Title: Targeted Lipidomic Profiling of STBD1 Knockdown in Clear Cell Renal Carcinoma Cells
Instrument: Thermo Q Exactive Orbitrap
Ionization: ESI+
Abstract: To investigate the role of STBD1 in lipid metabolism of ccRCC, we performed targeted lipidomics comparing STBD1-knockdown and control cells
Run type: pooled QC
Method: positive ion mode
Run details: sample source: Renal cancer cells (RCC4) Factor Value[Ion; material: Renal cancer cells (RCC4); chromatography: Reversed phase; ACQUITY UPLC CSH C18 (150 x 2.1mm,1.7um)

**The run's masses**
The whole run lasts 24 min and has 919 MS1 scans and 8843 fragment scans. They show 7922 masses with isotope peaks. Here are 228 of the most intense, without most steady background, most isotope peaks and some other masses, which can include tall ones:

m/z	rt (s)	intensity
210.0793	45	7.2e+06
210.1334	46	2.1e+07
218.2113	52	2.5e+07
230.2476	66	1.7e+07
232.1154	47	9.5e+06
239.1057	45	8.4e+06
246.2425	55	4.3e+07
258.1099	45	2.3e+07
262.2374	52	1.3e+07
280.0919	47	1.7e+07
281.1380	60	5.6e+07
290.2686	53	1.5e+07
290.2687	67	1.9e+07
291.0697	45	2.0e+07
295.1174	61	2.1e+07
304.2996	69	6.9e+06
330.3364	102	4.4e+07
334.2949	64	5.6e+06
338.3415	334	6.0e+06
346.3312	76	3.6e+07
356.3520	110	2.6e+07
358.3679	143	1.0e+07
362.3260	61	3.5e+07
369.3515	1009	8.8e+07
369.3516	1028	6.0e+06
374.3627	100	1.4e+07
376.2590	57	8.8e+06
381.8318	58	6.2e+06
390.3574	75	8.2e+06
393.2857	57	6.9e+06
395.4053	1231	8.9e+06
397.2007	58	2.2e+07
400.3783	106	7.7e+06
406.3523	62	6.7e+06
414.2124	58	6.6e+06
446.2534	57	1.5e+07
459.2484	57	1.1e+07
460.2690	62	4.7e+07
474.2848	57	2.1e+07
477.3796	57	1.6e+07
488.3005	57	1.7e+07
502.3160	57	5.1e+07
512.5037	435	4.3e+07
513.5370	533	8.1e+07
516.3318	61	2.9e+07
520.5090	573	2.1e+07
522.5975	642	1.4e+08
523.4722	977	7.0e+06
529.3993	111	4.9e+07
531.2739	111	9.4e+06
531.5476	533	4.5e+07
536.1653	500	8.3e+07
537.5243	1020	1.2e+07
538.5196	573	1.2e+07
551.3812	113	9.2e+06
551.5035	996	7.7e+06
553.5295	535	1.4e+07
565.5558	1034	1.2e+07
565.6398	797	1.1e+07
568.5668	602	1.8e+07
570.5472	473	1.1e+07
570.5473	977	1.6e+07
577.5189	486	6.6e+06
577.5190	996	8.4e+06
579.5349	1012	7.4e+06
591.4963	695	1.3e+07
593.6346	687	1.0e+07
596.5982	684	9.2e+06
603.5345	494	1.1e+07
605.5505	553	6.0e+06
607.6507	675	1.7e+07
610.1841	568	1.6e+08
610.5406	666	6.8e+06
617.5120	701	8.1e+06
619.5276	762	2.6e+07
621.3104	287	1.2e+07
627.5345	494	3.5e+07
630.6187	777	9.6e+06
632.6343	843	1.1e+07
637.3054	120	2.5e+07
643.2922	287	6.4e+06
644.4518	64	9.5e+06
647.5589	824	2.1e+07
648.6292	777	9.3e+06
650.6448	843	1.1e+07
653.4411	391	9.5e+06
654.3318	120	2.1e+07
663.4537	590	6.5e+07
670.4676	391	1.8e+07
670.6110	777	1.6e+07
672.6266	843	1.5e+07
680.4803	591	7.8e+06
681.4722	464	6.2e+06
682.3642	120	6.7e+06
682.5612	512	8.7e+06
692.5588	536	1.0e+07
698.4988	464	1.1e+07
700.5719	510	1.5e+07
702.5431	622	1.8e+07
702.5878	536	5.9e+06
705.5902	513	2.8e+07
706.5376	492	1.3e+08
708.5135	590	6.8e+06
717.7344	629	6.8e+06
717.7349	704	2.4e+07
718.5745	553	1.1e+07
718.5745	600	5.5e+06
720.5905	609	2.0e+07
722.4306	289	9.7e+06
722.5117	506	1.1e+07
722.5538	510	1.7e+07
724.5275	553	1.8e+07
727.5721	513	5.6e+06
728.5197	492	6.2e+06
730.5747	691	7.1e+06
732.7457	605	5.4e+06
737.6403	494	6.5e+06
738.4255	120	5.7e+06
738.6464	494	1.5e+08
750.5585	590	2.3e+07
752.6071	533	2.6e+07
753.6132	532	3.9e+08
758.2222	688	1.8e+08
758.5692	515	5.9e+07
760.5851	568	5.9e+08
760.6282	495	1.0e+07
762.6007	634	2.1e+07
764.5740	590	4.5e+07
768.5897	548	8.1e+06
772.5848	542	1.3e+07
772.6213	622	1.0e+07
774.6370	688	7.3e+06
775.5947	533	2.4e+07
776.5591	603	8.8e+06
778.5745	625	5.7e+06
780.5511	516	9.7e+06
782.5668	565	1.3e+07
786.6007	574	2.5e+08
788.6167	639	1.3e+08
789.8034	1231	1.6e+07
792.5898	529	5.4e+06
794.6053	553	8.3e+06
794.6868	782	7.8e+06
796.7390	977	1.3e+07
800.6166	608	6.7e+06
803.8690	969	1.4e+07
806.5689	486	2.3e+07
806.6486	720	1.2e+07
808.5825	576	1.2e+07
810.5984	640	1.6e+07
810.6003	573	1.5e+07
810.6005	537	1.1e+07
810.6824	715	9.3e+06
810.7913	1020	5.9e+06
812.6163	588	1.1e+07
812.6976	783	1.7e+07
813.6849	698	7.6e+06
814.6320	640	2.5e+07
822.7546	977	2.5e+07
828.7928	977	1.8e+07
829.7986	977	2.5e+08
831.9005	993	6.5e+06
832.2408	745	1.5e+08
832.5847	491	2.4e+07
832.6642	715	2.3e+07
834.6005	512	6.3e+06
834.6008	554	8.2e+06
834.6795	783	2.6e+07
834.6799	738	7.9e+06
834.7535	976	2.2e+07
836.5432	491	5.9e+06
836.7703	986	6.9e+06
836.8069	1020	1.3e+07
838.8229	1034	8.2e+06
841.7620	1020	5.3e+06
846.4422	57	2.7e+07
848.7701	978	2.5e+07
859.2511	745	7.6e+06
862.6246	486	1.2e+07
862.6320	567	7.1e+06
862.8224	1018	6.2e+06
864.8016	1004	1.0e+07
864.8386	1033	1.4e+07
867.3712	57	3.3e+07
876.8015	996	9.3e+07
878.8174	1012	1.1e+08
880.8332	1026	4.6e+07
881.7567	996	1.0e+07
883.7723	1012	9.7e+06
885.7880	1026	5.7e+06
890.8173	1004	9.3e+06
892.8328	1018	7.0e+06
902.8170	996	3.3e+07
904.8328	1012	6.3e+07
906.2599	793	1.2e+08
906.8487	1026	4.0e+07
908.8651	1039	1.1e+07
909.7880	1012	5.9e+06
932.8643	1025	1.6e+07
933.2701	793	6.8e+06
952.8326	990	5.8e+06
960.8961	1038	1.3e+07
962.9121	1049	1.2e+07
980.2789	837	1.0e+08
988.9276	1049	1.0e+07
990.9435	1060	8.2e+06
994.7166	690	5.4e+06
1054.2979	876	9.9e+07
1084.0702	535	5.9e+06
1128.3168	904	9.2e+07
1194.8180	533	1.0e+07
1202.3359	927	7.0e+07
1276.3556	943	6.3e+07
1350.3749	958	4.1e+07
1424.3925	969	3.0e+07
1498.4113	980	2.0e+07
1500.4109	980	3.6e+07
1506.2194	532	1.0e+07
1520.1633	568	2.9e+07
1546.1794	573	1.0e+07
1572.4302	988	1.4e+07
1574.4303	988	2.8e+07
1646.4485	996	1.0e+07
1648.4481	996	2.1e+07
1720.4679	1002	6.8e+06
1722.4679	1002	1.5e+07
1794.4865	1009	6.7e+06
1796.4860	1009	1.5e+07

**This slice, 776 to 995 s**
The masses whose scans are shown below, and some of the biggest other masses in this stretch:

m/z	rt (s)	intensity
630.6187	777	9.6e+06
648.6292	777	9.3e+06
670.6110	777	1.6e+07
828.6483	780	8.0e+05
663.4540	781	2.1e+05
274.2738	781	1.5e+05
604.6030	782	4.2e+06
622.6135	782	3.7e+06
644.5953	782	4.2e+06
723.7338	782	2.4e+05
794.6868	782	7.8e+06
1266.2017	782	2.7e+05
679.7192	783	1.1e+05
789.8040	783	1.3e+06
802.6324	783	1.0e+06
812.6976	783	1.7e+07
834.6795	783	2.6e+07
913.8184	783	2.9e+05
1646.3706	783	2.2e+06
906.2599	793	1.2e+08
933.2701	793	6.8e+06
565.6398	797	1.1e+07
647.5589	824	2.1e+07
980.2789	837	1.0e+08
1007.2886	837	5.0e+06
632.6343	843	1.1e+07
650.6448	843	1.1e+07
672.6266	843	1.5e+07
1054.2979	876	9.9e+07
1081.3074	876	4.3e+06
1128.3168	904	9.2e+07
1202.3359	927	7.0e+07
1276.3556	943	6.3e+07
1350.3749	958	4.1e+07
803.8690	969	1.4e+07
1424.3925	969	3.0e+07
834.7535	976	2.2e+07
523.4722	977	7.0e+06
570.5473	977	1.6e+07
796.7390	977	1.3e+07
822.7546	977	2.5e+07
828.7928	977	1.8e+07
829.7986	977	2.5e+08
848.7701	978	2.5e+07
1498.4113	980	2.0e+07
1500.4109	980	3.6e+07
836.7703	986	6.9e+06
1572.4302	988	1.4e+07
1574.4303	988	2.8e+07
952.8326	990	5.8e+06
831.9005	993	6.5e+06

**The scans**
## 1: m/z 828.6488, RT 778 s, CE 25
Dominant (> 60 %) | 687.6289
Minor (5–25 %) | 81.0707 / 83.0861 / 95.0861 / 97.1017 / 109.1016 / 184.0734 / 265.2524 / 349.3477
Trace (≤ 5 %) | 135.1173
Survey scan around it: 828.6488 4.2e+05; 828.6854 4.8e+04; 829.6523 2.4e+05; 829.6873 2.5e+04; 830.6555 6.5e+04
The ion is C47H91NO8P+.

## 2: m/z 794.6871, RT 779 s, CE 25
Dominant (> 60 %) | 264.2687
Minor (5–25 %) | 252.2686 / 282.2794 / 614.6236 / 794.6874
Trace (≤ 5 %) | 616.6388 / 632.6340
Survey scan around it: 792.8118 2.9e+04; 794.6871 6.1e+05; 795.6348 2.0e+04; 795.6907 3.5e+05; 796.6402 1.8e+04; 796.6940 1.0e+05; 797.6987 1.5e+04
The ion is C48H92NO7+.

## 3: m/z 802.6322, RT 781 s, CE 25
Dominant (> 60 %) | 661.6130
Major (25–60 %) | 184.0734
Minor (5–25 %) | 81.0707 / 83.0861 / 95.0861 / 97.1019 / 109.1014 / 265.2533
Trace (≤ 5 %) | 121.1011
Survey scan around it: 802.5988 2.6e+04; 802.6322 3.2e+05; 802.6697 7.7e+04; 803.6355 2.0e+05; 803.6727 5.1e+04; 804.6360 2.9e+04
The ion is C45H89NO8P+.

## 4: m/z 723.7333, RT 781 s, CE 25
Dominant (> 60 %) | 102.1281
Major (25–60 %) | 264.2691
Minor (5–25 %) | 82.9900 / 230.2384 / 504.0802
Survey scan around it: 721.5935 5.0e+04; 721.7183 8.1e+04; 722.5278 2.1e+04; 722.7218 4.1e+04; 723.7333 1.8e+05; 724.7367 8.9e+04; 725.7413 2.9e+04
Candidate ion formulas, none certain: C46H95N2O3+, score 0.78. The first would be C46H94N2O3 as [M+H]+. If C46H95N2O3+: assigned product ions: 264.2691 C18H34N+, 102.1281 C6H16N+. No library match.

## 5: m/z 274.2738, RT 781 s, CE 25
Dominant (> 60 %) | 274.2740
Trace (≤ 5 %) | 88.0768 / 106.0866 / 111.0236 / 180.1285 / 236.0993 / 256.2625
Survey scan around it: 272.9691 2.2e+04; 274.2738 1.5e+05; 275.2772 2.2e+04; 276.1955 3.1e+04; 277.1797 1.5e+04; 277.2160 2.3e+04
The ion is C16H36NO2+.

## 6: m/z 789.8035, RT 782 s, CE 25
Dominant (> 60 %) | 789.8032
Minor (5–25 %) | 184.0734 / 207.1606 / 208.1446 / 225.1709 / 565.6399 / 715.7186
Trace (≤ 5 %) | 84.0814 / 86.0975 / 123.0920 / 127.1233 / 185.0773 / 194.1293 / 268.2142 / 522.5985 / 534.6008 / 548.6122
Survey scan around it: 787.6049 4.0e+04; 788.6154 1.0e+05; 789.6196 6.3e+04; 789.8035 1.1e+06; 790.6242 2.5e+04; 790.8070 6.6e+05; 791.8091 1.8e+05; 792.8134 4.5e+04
Low-mass fragments fit 127.1233 C7H15N2+, 123.0920 C7H11N2+, 84.0814 C5H10N+. Often a marker: 84.0814 (lysine or pipecolate immonium); isomers are possible. No formula scored well. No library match.

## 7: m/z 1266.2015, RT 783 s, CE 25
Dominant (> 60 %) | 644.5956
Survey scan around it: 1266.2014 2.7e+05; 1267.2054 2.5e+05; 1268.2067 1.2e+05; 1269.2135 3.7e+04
The ion is C80H158N2NaO6+. Another ion of the same compound would help confirm this. Much of the strong signal is not assigned to this ion.

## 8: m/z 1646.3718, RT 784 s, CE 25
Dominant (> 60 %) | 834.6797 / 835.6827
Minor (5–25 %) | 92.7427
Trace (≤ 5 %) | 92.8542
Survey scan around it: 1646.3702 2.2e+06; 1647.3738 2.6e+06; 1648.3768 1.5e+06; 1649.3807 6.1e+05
The ion is C96H186N2NaO16+. Another ion of the same compound would help confirm this. Much of the strong signal is not assigned to this ion.

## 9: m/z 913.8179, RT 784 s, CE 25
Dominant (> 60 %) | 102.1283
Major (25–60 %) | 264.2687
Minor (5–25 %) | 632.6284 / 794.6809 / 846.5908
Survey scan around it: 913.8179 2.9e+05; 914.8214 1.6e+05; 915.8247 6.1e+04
C54H109N2O8+; most likely C54H105NO8 as [M+NH4]+. No structure assigned.
Annotated peaks:
102.1283 = C6H16N+

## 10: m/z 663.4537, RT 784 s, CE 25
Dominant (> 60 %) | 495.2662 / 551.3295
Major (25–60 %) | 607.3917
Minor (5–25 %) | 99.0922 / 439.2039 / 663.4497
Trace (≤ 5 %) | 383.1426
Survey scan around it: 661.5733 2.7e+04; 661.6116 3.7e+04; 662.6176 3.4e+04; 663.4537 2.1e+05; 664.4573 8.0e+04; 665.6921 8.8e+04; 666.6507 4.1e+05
Putatively Tris(2,4-di-tert-butylphenyl)phosphate (C42H63O4P, [M+H]+): CC(C)(C)c1ccc(OP(=O)(Oc2ccc(C(C)(C)C)cc2C(C)(C)C)Oc2ccc(C(C)(C)C)cc2C(C)(C)C)c(C(C)(C)C)c1. (Organic phosphoric acids and derivatives).
Annotated peaks:
663.4497 = C42H64O4P+ precursor
607.3917 = C38H56O4P+ (C4H8 lost)
551.3295 = C34H48O4P+
439.2039 = C26H32O4P+
383.1426 = C22H24O4P+

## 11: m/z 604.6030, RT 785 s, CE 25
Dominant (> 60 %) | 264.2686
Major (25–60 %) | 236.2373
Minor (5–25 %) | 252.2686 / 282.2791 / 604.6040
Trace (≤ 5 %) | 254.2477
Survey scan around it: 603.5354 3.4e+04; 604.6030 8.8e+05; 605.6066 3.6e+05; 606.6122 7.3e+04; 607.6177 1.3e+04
The ion is C40H78NO2+.

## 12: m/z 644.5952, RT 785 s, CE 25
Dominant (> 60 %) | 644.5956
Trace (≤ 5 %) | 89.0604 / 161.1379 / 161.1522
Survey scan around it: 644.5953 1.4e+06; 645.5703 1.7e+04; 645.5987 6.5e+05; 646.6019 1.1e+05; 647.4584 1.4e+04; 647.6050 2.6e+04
The ion is C40H79NNaO3+. Another ion of the same compound would help confirm this.

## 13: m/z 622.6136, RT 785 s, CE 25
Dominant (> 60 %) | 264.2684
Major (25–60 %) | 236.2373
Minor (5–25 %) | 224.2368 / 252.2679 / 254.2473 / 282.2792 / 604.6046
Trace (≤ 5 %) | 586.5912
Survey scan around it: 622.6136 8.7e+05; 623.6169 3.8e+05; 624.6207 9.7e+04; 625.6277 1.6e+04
Elutes with scan 12, and together they fit one molecule, C40H79NO3, as [M+Na]+ there and [M+H]+ here. Cer 40:1;O2, C40H79NO3, [M+H]+; ceramide by its class-specific fragments.
Annotated peaks:
604.6046 = C40H78NO2+ (H2O lost)

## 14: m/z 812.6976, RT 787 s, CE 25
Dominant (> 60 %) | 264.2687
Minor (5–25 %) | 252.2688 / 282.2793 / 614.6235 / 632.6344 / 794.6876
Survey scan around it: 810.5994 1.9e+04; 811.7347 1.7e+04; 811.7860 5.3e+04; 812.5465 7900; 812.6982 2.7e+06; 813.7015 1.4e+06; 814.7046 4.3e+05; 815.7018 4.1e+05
HexCer 18:1;O2/24:0, C48H93NO8, [M+H]+; hexosylceramide by its class-specific fragments. Double-bond positions are not determined.
Annotated peaks:
252.2688 = C17H34N+

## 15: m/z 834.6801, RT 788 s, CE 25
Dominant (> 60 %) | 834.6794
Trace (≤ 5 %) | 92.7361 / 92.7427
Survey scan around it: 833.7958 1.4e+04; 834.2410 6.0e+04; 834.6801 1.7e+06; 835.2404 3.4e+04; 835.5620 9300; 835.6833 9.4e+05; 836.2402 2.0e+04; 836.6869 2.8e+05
Comes out with scan 14, and together they fit one molecule, C48H93NO8, as [M+H]+ there and [M+Na]+ here. That would make the ion C48H93NNaO8+.

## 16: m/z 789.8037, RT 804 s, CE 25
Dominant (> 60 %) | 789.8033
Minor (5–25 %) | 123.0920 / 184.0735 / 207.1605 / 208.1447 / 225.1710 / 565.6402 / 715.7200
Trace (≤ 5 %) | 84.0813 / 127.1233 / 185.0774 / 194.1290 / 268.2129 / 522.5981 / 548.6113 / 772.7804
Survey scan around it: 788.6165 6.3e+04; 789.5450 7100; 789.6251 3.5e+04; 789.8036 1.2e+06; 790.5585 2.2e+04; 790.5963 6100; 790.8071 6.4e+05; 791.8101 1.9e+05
Low-mass fragments fit 127.1233 C7H15N2+, 123.0920 C7H11N2+, 84.0813 C5H10N+. Often a marker: 84.0813 (lysine or pipecolate immonium); isomers are possible. No formula scored well. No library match.

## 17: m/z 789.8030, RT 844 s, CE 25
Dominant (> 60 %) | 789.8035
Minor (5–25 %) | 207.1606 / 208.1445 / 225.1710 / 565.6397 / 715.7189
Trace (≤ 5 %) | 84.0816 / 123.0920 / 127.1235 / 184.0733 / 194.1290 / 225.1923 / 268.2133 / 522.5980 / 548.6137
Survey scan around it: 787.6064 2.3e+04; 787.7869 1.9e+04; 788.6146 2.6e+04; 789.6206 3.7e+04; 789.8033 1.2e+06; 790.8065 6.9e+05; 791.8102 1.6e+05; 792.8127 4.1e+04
Low-mass fragments fit 127.1235 C7H15N2+, 123.0920 C7H11N2+, 84.0816 C5H10N+. Often a marker: 84.0816 (lysine or pipecolate immonium); isomers are possible. No formula scored well. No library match.

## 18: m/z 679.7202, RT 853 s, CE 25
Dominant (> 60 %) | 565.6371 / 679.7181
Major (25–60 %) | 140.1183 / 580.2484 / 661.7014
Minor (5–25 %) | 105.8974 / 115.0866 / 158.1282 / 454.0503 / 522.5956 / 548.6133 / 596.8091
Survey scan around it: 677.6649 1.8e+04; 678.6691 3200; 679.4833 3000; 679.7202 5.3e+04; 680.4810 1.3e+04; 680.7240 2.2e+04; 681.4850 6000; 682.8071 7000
Reads as inorganic or metal-containing ion.

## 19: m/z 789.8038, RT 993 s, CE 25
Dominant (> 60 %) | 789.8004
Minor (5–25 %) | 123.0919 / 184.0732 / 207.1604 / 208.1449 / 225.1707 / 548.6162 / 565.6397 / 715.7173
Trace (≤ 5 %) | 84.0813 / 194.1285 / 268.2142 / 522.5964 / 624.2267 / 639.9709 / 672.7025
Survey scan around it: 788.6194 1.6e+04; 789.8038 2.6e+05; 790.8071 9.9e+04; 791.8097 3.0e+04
Low-mass fragments fit 123.0919 C7H11N2+, 84.0813 C5H10N+. Often a marker: 84.0813 (lysine or pipecolate immonium); isomers are possible. No formula scored well. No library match.

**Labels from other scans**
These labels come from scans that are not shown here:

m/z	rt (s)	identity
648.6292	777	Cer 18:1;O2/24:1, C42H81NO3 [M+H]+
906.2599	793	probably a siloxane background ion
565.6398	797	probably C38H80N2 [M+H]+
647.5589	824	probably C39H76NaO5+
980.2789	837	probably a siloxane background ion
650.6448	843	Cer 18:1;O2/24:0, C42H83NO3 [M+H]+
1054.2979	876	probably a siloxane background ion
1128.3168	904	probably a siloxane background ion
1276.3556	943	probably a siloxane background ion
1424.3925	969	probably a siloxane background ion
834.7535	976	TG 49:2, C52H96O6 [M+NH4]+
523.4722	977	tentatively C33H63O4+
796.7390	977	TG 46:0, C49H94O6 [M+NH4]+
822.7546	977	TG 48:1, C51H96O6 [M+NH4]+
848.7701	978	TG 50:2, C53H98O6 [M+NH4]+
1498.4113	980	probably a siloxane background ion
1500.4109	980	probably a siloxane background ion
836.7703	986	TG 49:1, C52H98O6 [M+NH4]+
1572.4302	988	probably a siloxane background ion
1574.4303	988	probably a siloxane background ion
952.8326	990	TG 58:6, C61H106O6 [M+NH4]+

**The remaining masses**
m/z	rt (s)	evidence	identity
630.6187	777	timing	probably [M+H-H2O]+ of the molecule that gives 648.6292 (Cer 18:1;O2/24:1)
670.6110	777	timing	probably [M+Na]+ of the molecule that gives 648.6292 (Cer 18:1;O2/24:1)
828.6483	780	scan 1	probably C47H91NO8P+
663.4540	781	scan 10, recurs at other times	putatively Tris(2,4-di-tert-butylphenyl)phosphate, C42H63O4P [M+H]+, usually a lab contaminant (perhaps background, or a peak's tail)
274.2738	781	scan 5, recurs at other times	probably C16H36NO2+ (perhaps background, or a peak's tail)
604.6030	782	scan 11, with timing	probably [M+H-H2O]+ of the molecule that gives 622.6135 (Cer 40:1;O2)
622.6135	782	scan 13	Cer 40:1;O2, C40H79NO3 [M+H]+
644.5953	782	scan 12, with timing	probably [M+Na]+ of the molecule that gives 622.6135 (Cer 40:1;O2)
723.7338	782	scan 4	unlabelled
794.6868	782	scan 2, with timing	probably [M+H-H2O]+ of the molecule that gives 812.6976 (HexCer 18:1;O2/24:0)
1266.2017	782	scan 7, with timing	probably [2M+Na]+ of the molecule that gives 622.6135 (Cer 40:1;O2)
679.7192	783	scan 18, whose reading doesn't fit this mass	unlabelled
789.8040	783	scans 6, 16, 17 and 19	unlabelled
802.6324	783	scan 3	probably C45H89NO8P+
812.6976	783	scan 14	HexCer 18:1;O2/24:0, C48H93NO8 [M+H]+
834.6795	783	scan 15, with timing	probably [M+Na]+ of the molecule that gives 812.6976 (HexCer 18:1;O2/24:0)
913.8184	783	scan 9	probably C54H105NO8 [M+NH4]+
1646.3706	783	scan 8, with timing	probably [2M+Na]+ of the molecule that gives 812.6976 (HexCer 18:1;O2/24:0)
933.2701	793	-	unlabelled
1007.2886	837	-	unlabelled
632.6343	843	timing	probably [M+H-H2O]+ of the molecule that gives 650.6448 (Cer 18:1;O2/24:0)
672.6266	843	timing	probably [M+Na]+ of the molecule that gives 650.6448 (Cer 18:1;O2/24:0)
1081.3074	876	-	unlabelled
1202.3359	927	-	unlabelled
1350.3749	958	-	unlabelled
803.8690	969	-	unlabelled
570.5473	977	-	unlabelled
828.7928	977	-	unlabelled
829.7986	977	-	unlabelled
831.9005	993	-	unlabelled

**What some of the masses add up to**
- At 777 s, 3 masses probably come from one molecule, Cer 18:1;O2/24:1 (C42H81NO3): 648.6292 [M+H]+, 670.6110 [M+Na]+ and 630.6187 [M+H-H2O]+.
- At 782 s, 4 masses probably come from one molecule, Cer 40:1;O2 (C40H79NO3): 622.6135 [M+H]+, 644.5953 [M+Na]+, 604.6030 [M+H-H2O]+ and 1266.2017 [2M+Na]+.
- At 783 s, 4 masses probably come from one molecule, HexCer 18:1;O2/24:0 (C48H93NO8): 812.6976 [M+H]+, 834.6795 [M+Na]+, 794.6868 [M+H-H2O]+ and 1646.3706 [2M+Na]+.
- At 843 s, 3 masses probably come from one molecule, Cer 18:1;O2/24:0 (C42H83NO3): 650.6448 [M+H]+, 672.6266 [M+Na]+ and 632.6343 [M+H-H2O]+.